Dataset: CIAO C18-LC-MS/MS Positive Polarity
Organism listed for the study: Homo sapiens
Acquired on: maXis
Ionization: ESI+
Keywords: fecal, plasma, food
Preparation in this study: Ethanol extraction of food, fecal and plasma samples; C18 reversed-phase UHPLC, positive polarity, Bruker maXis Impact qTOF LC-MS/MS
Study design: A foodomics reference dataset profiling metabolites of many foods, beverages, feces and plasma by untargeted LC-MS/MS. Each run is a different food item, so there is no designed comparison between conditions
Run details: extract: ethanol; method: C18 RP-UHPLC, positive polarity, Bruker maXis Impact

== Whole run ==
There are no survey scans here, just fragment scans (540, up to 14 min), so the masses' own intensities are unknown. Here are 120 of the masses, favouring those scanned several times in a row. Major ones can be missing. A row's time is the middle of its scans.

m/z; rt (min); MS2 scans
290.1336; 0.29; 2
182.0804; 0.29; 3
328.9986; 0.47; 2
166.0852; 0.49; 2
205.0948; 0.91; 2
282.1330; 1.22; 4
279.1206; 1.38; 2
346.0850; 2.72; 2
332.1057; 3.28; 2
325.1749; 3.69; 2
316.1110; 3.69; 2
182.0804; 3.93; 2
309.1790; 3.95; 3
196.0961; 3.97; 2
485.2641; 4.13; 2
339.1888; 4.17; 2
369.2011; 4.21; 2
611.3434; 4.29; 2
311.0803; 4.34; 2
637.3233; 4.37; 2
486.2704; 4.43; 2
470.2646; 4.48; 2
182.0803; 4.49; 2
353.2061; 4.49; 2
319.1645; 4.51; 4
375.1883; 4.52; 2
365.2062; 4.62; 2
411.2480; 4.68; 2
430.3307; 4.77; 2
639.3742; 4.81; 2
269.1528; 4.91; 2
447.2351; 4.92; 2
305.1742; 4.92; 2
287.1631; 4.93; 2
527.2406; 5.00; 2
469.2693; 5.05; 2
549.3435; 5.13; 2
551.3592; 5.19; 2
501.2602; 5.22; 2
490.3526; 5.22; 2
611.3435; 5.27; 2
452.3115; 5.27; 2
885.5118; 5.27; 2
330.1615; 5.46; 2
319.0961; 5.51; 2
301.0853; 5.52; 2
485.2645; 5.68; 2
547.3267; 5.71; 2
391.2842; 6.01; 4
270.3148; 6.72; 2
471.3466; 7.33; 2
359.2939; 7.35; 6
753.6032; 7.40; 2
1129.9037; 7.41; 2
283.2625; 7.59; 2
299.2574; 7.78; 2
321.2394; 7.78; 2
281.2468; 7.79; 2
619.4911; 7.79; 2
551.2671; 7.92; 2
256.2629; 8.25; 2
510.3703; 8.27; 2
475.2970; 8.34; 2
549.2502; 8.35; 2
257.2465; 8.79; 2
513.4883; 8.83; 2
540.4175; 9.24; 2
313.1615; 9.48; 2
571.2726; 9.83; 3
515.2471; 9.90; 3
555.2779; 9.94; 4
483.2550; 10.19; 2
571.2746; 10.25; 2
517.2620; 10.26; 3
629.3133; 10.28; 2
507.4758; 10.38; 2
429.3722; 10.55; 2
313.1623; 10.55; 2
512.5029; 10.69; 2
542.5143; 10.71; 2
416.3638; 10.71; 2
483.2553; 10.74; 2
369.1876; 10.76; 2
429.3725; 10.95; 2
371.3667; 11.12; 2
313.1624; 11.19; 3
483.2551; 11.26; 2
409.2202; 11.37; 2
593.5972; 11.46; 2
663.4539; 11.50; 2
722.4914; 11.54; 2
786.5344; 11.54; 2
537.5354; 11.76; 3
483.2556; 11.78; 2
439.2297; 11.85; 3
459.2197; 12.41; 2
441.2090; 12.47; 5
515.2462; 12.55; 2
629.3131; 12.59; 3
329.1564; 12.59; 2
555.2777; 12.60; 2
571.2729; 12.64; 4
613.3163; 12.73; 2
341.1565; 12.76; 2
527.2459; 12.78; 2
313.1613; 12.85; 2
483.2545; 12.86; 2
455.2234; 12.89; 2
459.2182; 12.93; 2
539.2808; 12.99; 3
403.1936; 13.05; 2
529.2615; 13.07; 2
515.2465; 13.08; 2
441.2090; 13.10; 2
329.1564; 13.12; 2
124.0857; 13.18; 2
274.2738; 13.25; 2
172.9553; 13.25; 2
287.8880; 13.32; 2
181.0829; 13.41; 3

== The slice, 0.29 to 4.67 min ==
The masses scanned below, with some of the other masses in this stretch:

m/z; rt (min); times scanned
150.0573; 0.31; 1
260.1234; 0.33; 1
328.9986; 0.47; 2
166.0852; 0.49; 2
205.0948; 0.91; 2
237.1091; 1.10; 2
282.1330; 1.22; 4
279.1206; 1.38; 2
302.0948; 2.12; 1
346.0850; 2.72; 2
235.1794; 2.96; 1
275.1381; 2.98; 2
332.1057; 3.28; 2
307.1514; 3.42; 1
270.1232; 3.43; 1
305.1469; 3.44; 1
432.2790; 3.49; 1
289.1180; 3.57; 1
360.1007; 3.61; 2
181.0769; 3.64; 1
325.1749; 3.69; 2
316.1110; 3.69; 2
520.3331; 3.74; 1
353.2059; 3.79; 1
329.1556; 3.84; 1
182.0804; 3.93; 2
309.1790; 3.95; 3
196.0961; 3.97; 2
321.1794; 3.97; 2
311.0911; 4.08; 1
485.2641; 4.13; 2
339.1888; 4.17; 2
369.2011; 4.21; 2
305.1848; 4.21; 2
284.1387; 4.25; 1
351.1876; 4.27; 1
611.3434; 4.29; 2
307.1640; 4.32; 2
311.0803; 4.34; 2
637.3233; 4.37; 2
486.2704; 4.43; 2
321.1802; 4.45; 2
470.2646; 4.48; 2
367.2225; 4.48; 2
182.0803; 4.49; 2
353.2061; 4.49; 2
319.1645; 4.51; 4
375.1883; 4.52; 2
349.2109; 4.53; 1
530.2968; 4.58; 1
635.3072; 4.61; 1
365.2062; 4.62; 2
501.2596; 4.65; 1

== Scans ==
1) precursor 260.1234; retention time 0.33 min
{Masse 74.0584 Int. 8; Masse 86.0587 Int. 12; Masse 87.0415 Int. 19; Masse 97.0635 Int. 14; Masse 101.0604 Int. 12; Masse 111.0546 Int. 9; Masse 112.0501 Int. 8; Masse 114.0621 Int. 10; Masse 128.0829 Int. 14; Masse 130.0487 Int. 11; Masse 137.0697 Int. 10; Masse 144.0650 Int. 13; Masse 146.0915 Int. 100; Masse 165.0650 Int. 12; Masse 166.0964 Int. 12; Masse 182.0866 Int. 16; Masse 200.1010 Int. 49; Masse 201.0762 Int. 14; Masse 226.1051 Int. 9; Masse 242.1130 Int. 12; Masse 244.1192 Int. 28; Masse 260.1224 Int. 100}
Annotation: Precursor loses C2H4O2 to 200.1010. Ranked ion formulas (unconfirmed): C10H18N3O5+ 0.78. If right, neutral C10H17N3O5, [M+H]+. Assuming C10H18N3O5+: assigned product ions: 200.1010 C8H14N3O3+, 166.0964 C8H12N3O+, 165.0650 C8H9N2O2+, 146.0915 C5H12N3O2+, 144.0650 C6H10NO3+, 130.0487 C5H8NO3+, 112.0501 C4H6N3O+, 111.0546 C5H7N2O+, 97.0635 C6H9O+, 86.0587 C4H8NO+.

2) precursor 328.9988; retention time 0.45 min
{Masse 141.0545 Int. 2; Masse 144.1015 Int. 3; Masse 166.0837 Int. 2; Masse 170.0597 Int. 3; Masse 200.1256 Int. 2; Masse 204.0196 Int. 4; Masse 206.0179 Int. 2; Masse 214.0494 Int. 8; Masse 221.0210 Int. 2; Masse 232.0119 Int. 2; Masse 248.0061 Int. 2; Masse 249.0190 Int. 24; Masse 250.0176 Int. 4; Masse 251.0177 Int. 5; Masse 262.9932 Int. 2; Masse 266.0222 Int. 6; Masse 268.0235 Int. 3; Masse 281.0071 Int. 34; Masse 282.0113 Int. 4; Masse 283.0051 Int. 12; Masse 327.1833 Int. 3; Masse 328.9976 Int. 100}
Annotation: Ranked ion formulas (unconfirmed): C12H10ClN2O5S+ 0.09.

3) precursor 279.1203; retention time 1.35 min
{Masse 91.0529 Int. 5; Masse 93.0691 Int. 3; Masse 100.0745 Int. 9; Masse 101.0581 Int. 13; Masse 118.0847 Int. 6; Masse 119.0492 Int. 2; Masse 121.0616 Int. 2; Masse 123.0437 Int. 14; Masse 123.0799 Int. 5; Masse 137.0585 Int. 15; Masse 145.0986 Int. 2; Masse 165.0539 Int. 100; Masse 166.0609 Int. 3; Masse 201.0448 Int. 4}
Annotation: By mass alone: 91.0529 C7H7+.

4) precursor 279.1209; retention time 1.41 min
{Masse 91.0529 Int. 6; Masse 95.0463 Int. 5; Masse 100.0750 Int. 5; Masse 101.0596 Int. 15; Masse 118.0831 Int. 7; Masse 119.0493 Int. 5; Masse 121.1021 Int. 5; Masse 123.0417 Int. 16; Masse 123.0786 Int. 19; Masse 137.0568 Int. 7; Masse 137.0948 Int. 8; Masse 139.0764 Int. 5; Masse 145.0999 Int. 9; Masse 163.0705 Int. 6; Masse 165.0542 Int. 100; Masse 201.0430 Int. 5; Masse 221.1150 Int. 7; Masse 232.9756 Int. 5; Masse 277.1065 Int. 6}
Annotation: By mass alone: 145.0999 C11H13+, 137.0948 C9H13O+, 101.0596 C5H9O2+, 91.0529 C7H7+.

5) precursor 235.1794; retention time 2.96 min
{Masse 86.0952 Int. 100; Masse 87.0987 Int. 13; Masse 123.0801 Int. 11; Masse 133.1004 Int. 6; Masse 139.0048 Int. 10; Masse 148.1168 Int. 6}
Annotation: By mass alone: 133.1004 C10H13+, 86.0952 C5H12N+. Often a marker: 86.0952 (leucine or isoleucine immonium); isomers are possible. Ranked ion formulas (unconfirmed): C14H23N2O+ 0.17.

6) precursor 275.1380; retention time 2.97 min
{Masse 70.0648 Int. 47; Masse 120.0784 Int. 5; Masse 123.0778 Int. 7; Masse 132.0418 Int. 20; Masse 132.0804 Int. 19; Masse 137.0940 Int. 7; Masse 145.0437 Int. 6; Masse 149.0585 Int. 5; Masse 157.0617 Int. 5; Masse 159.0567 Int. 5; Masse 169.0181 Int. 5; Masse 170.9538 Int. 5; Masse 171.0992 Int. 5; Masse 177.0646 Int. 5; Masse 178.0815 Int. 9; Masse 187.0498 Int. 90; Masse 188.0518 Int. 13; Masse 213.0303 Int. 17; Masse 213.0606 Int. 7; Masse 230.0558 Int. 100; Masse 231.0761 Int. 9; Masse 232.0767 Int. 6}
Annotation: By mass alone: 132.0804 C9H10N+, 70.0648 C4H8N+. Often a marker: 70.0648 (proline immonium); isomers are possible.

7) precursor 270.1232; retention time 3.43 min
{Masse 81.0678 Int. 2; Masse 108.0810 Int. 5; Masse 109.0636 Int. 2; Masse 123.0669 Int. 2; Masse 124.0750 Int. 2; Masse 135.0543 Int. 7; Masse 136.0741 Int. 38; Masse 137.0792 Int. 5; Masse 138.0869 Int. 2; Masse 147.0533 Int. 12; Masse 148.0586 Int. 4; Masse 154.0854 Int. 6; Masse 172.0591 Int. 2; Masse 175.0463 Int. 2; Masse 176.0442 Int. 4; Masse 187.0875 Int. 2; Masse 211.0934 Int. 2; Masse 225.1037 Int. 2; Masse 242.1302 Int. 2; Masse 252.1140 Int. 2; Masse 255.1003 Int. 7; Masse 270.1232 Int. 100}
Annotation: Likely formula C15H15N3O2 ([M+H]+, ion C15H16N3O2+). This scan alone may not settle the call.
Peaks:
m/z 109.0636 C7H9O+
m/z 124.0750 C7H10NO+
m/z 135.0543 C7H7N2O+
m/z 136.0741 C8H10NO+
m/z 147.0533 C8H7N2O+
m/z 154.0854 C8H12NO2+
m/z 176.0442 C8H6N3O2+ (C7H10 lost)
m/z 270.1232 C15H16N3O2+ precursor

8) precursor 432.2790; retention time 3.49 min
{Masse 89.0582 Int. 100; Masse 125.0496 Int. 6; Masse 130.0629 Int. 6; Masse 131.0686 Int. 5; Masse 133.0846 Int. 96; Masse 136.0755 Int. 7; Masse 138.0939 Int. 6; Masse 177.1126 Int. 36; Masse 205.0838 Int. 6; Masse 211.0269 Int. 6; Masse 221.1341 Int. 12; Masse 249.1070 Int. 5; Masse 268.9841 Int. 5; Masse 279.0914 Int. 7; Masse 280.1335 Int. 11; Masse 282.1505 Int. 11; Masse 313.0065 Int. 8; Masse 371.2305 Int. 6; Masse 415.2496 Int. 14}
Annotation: Precursor loses NH3 to 415.2496. By mass alone: 133.0846 C6H13O3+. Often a marker: 133.0846 (polyethylene glycol unit); isomers are possible.

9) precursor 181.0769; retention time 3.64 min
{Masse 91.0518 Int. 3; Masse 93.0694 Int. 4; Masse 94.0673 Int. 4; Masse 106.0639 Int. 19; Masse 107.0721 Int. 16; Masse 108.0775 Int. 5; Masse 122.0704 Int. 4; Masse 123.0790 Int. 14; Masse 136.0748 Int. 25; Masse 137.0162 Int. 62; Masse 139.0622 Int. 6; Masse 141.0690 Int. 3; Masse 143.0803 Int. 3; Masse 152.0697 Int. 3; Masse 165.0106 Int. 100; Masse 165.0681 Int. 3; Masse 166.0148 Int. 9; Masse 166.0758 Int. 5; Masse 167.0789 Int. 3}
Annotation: By mass alone: 106.0639 C7H8N+.

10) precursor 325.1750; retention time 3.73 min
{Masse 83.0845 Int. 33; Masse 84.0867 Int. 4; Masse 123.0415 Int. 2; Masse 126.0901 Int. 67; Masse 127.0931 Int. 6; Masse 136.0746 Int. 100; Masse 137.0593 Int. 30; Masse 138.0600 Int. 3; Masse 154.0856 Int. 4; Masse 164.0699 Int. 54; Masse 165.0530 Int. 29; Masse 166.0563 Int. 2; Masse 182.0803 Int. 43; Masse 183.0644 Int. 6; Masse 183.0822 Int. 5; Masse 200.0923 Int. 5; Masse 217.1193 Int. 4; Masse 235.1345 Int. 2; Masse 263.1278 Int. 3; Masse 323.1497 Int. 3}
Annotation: Tentative composition C16H25N2O5+.
Peaks:
m/z 83.0845 C6H11+
m/z 126.0901 C7H12NO+
m/z 136.0746 C8H10NO+
m/z 154.0856 C8H12NO2+
m/z 164.0699 C9H10NO2+
m/z 165.0530 C9H9O3+
m/z 182.0803 C9H12NO3+
m/z 183.0644 C9H11O4+

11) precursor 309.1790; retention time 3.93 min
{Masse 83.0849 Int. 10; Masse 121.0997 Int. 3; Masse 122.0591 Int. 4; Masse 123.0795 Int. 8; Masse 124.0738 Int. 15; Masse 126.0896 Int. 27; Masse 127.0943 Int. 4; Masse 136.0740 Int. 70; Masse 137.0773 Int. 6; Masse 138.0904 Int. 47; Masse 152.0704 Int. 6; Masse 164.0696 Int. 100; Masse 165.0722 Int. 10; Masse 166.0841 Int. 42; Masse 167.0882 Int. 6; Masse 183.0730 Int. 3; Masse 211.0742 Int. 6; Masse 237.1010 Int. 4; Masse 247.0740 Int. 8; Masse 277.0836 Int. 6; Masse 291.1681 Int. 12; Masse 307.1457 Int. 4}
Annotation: By mass alone: 138.0904 C8H12NO+, 83.0849 C6H11+.

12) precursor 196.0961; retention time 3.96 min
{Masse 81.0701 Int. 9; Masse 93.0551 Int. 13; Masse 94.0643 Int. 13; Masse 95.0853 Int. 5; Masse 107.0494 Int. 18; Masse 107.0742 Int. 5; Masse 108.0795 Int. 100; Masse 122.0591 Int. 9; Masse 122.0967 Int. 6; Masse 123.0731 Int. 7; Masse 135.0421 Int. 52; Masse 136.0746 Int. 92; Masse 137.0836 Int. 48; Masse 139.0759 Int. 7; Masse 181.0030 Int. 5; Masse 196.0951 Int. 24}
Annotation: Tentative composition C10H14NO3+. May be an in-source fragment.
Peaks:
m/z 81.0701 C6H9+
m/z 94.0643 C6H8N+
m/z 95.0853 C7H11+
m/z 108.0795 C7H10N+ (C3H4O3 lost)
m/z 122.0591 C7H8NO+ (C3H6O2 lost)
m/z 135.0421 C8H7O2+ (C2H7NO lost)
m/z 136.0746 C8H10NO+ (C2H4O2 lost)
m/z 196.0951 C10H14NO3+ precursor

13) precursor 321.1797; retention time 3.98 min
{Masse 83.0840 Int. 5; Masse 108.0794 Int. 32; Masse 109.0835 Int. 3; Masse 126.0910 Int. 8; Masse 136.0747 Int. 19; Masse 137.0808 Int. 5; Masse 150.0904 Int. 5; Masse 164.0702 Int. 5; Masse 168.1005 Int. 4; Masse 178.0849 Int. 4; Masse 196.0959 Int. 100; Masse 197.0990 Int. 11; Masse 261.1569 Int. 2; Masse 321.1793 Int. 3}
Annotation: Tentative composition C17H25N2O4+. This scan alone may not settle the call.
Peaks:
m/z 83.0840 C6H11+
m/z 108.0794 C7H10N+
m/z 126.0910 C7H12NO+
m/z 136.0747 C8H10NO+
m/z 150.0904 C9H12NO+
m/z 164.0702 C9H10NO2+
m/z 168.1005 C9H14NO2+
m/z 178.0849 C10H12NO2+
m/z 196.0959 C10H14NO3+
m/z 321.1793 C17H25N2O4+ precursor

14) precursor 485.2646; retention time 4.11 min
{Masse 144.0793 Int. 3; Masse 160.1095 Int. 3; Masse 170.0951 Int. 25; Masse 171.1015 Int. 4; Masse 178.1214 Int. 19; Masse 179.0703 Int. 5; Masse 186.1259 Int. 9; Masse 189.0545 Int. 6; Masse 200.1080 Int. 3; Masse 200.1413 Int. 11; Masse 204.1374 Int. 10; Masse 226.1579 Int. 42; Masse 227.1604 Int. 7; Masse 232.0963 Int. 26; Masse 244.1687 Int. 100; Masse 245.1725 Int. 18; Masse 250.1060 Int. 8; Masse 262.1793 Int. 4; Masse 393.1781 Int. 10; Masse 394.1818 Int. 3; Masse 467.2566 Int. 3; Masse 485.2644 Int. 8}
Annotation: [M+H]+ of C27H36N2O6; a weak lead is CCOc1cc(CC(=O)NC(CC(C)(C)O)c2ccccc2N2CCCC(O)C2)ccc1C(=O)O or something close to it.
Peaks:
m/z 170.0951 C12H12N+
m/z 178.1214 C11H16NO+
m/z 186.1259 C13H16N+
m/z 200.1413 C14H18N+
m/z 204.1374 C13H18NO+
m/z 226.1579 C16H20N+
m/z 244.1687 C16H22NO+
m/z 250.1060 C13H16NO4+
m/z 485.2644 C27H37N2O6+ precursor

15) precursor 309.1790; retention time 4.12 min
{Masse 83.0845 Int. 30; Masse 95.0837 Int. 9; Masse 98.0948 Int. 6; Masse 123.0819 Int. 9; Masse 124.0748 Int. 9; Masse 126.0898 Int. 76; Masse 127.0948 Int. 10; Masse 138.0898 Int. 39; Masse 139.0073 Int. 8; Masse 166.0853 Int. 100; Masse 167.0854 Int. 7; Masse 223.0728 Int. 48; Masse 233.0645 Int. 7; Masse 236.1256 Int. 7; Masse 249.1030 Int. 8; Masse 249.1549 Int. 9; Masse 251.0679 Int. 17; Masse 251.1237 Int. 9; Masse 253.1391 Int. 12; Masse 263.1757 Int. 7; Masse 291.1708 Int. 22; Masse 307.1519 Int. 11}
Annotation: By mass alone: 166.0853 C9H12NO2+, 124.0748 C7H10NO+, 83.0845 C6H11+.

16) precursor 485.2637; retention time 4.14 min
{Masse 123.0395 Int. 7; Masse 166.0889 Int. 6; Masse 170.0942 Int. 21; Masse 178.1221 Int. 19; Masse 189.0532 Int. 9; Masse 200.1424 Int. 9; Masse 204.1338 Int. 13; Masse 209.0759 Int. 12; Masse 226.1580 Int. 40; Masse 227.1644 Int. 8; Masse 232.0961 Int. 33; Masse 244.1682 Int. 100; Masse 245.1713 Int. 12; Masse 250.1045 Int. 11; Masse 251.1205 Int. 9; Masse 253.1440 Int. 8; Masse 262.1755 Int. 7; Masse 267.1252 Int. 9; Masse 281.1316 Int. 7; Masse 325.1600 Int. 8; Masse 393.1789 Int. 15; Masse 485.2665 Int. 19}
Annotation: Likely formula C27H36N2O6 ([M+H]+, ion C27H37N2O6+).
Peaks:
m/z 170.0942 C12H12N+
m/z 178.1221 C11H16NO+
m/z 189.0532 C11H9O3+
m/z 200.1424 C14H18N+
m/z 226.1580 C16H20N+
m/z 244.1682 C16H22NO+
m/z 250.1045 C13H16NO4+
m/z 485.2665 C27H37N2O6+ precursor

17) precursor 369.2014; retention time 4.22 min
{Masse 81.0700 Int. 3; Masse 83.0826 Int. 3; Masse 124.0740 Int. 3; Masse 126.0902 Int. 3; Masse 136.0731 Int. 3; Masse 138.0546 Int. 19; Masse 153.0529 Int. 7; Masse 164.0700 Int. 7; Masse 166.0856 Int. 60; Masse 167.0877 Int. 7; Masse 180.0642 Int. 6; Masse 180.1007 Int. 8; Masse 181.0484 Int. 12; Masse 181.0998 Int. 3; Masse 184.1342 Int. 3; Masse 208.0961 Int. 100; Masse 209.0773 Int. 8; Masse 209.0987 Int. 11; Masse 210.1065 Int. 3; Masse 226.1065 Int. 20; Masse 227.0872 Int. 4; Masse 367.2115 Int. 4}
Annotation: Ranked ion formulas (unconfirmed): C18H29N2O6+ 0.53. Assuming C18H29N2O6+: assigned product ions: 226.1065 C11H16NO4+, 208.0961 C11H14NO3+, 181.0484 C9H9O4+, 180.1007 C10H14NO2+, 180.0642 C9H10NO3+, 166.0856 C9H12NO2+, 164.0700 C9H10NO2+, 153.0529 C8H9O3+, 138.0546 C7H8NO2+.

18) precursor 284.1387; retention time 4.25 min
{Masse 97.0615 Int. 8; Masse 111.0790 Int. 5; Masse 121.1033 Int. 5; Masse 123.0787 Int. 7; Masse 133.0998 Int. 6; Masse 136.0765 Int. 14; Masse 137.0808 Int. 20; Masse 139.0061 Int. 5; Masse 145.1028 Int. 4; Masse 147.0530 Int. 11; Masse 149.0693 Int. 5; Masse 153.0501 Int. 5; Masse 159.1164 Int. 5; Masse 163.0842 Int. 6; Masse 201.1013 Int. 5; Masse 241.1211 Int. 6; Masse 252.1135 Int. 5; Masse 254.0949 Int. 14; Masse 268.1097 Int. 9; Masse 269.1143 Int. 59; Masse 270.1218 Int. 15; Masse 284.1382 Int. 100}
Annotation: Likely formula C16H17N3O2 ([M+H]+, ion C16H18N3O2+).

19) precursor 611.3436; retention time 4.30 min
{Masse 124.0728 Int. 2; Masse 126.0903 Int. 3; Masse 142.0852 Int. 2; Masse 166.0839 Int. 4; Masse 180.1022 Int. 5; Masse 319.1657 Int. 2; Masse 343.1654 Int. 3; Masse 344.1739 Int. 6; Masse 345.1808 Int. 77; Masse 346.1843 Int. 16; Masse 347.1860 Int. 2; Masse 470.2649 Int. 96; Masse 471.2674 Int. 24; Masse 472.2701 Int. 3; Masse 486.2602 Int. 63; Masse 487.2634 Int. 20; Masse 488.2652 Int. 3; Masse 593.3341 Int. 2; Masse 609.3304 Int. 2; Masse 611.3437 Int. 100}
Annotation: Ranked ion formulas (unconfirmed): C33H47N4O7+ 0.22.

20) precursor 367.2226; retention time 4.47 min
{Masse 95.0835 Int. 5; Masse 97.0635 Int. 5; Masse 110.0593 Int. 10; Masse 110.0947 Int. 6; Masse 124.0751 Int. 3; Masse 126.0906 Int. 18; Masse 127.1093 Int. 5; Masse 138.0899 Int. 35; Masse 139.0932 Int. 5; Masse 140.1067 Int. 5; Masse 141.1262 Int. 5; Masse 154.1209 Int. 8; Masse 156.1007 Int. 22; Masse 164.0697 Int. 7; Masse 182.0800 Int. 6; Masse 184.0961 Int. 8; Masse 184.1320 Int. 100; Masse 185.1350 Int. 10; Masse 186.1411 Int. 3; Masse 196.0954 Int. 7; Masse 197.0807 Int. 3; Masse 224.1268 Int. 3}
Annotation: Likely formula C19H30N2O5 ([M+H]+, ion C19H31N2O5+). This scan alone may not settle the call.
Peaks:
m/z 97.0635 C6H9O+
m/z 110.0593 C6H8NO+
m/z 110.0947 C7H12N+
m/z 126.0906 C7H12NO+
m/z 138.0899 C8H12NO+
m/z 140.1067 C8H14NO+
m/z 141.1262 C9H17O+
m/z 154.1209 C9H16NO+
m/z 156.1007 C8H14NO2+
m/z 164.0697 C9H10NO2+
m/z 182.0800 C9H12NO3+
m/z 184.0961 C9H14NO3+
m/z 184.1320 C10H18NO2+
m/z 196.0954 C10H14NO3+

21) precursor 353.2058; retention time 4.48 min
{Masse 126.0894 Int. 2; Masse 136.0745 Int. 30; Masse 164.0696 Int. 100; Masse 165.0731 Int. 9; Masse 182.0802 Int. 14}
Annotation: Tentative composition C18H29N2O5+.
Peaks:
m/z 136.0745 C8H10NO+
m/z 164.0696 C9H10NO2+
m/z 182.0802 C9H12NO3+

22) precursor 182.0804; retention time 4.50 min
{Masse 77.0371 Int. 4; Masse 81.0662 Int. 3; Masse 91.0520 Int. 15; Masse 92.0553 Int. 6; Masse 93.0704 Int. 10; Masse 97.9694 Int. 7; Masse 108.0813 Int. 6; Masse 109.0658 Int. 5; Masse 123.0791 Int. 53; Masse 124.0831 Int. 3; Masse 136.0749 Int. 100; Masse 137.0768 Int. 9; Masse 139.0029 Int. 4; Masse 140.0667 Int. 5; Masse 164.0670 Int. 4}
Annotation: Precursor loses CH2O2 to 136.0749. Ranked ion formulas (unconfirmed): C9H12NO3+ 0.91. If right, neutral C9H11NO3, [M+H]+. Assuming C9H12NO3+: peaks explained: 136.0749 C8H10NO+, 77.0371 C6H5+.

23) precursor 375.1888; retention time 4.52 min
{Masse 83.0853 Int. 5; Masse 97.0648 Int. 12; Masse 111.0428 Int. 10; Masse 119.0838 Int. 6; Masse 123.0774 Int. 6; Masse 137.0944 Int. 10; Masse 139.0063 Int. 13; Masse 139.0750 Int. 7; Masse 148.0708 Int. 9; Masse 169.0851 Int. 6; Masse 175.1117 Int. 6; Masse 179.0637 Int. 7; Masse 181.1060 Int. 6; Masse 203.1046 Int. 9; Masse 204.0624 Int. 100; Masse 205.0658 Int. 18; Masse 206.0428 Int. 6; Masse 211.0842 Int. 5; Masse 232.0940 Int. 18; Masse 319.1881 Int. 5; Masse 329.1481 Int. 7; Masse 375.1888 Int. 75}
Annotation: By mass alone: 169.0851 C9H13O3+, 83.0853 C6H11+.

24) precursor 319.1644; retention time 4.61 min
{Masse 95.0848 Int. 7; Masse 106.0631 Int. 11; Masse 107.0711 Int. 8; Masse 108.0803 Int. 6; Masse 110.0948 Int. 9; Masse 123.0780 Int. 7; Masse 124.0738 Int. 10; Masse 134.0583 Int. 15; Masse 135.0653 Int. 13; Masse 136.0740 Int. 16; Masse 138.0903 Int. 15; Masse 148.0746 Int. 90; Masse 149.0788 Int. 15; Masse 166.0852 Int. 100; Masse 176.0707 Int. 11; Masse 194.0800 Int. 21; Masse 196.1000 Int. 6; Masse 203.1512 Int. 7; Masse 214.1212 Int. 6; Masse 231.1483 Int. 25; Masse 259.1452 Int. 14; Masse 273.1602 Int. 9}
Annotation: Likely formula C17H22N2O4 ([M+H]+, ion C17H23N2O4+).
Peaks:
m/z 95.0848 C7H11+
m/z 108.0803 C7H10N+
m/z 110.0948 C7H12N+
m/z 124.0738 C7H10NO+
m/z 134.0583 C8H8NO+
m/z 136.0740 C8H10NO+
m/z 138.0903 C8H12NO+
m/z 148.0746 C9H10NO+
m/z 166.0852 C9H12NO2+
m/z 194.0800 C10H12NO3+
m/z 214.1212 C14H16NO+
m/z 231.1483 C14H19N2O+ (C3H4O3 lost)

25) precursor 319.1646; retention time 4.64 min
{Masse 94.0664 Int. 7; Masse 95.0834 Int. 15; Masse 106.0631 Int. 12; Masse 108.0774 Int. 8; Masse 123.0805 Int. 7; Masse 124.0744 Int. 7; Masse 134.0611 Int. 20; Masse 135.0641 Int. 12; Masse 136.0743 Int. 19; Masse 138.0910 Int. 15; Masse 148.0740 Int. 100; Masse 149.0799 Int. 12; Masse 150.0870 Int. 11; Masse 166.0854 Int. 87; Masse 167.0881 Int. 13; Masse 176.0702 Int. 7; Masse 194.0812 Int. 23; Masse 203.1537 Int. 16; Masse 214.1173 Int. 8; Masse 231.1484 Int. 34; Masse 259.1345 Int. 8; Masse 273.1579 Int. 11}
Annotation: Likely formula C17H22N2O4 ([M+H]+, ion C17H23N2O4+).
Peaks:
m/z 124.0744 C7H10NO+
m/z 135.0641 C5H11O4+
m/z 136.0743 C8H10NO+
m/z 138.0910 C8H12NO+
m/z 148.0740 C9H10NO+
m/z 166.0854 C9H12NO2+
m/z 176.0702 C10H10NO2+
m/z 231.1484 C14H19N2O+ (C3H4O3 lost)
m/z 273.1579 C16H21N2O2+ (CH2O2 lost)

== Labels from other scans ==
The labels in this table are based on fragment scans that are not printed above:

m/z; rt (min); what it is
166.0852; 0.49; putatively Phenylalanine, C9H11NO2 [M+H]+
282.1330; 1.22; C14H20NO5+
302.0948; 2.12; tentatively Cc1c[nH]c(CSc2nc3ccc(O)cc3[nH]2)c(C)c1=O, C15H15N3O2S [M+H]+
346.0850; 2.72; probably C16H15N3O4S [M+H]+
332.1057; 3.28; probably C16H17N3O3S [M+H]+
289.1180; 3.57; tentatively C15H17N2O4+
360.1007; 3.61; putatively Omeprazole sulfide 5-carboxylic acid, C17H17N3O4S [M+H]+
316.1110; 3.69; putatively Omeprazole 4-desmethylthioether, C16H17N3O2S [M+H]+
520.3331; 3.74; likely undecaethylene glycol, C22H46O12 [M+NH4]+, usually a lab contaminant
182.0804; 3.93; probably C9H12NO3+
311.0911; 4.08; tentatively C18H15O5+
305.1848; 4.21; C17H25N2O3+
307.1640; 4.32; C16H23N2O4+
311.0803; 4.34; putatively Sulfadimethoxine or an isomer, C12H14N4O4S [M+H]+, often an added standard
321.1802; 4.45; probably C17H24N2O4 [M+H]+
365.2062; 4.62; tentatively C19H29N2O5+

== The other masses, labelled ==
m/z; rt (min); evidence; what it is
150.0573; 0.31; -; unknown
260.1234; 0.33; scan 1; unknown
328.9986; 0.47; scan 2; unknown
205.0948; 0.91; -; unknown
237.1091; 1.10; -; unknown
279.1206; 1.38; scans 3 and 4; unknown
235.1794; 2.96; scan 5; unknown
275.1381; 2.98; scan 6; unknown
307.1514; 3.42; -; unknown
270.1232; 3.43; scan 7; probably C15H15N3O2 [M+H]+
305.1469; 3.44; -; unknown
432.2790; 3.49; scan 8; unknown
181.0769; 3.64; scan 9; unknown
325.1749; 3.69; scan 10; tentatively C16H25N2O5+
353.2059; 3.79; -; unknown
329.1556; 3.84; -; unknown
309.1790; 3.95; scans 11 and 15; unknown
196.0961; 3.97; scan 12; tentatively C10H14NO3+
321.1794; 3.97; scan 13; tentatively C17H25N2O4+
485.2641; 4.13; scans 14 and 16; tentatively CCOc1cc(CC(=O)NC(CC(C)(C)O)c2ccccc2N2CCCC(O)C2)ccc1C(=O)O or an isomer, C27H36N2O6 [M+H]+
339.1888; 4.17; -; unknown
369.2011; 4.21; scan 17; unknown
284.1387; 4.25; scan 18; probably C16H17N3O2 [M+H]+
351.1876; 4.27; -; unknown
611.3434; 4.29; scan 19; unknown
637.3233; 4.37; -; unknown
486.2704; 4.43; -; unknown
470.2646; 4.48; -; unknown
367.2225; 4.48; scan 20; probably C19H30N2O5 [M+H]+
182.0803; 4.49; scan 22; unknown
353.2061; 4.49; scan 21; tentatively C18H29N2O5+
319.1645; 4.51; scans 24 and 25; probably C17H22N2O4 [M+H]+
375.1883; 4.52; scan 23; unknown
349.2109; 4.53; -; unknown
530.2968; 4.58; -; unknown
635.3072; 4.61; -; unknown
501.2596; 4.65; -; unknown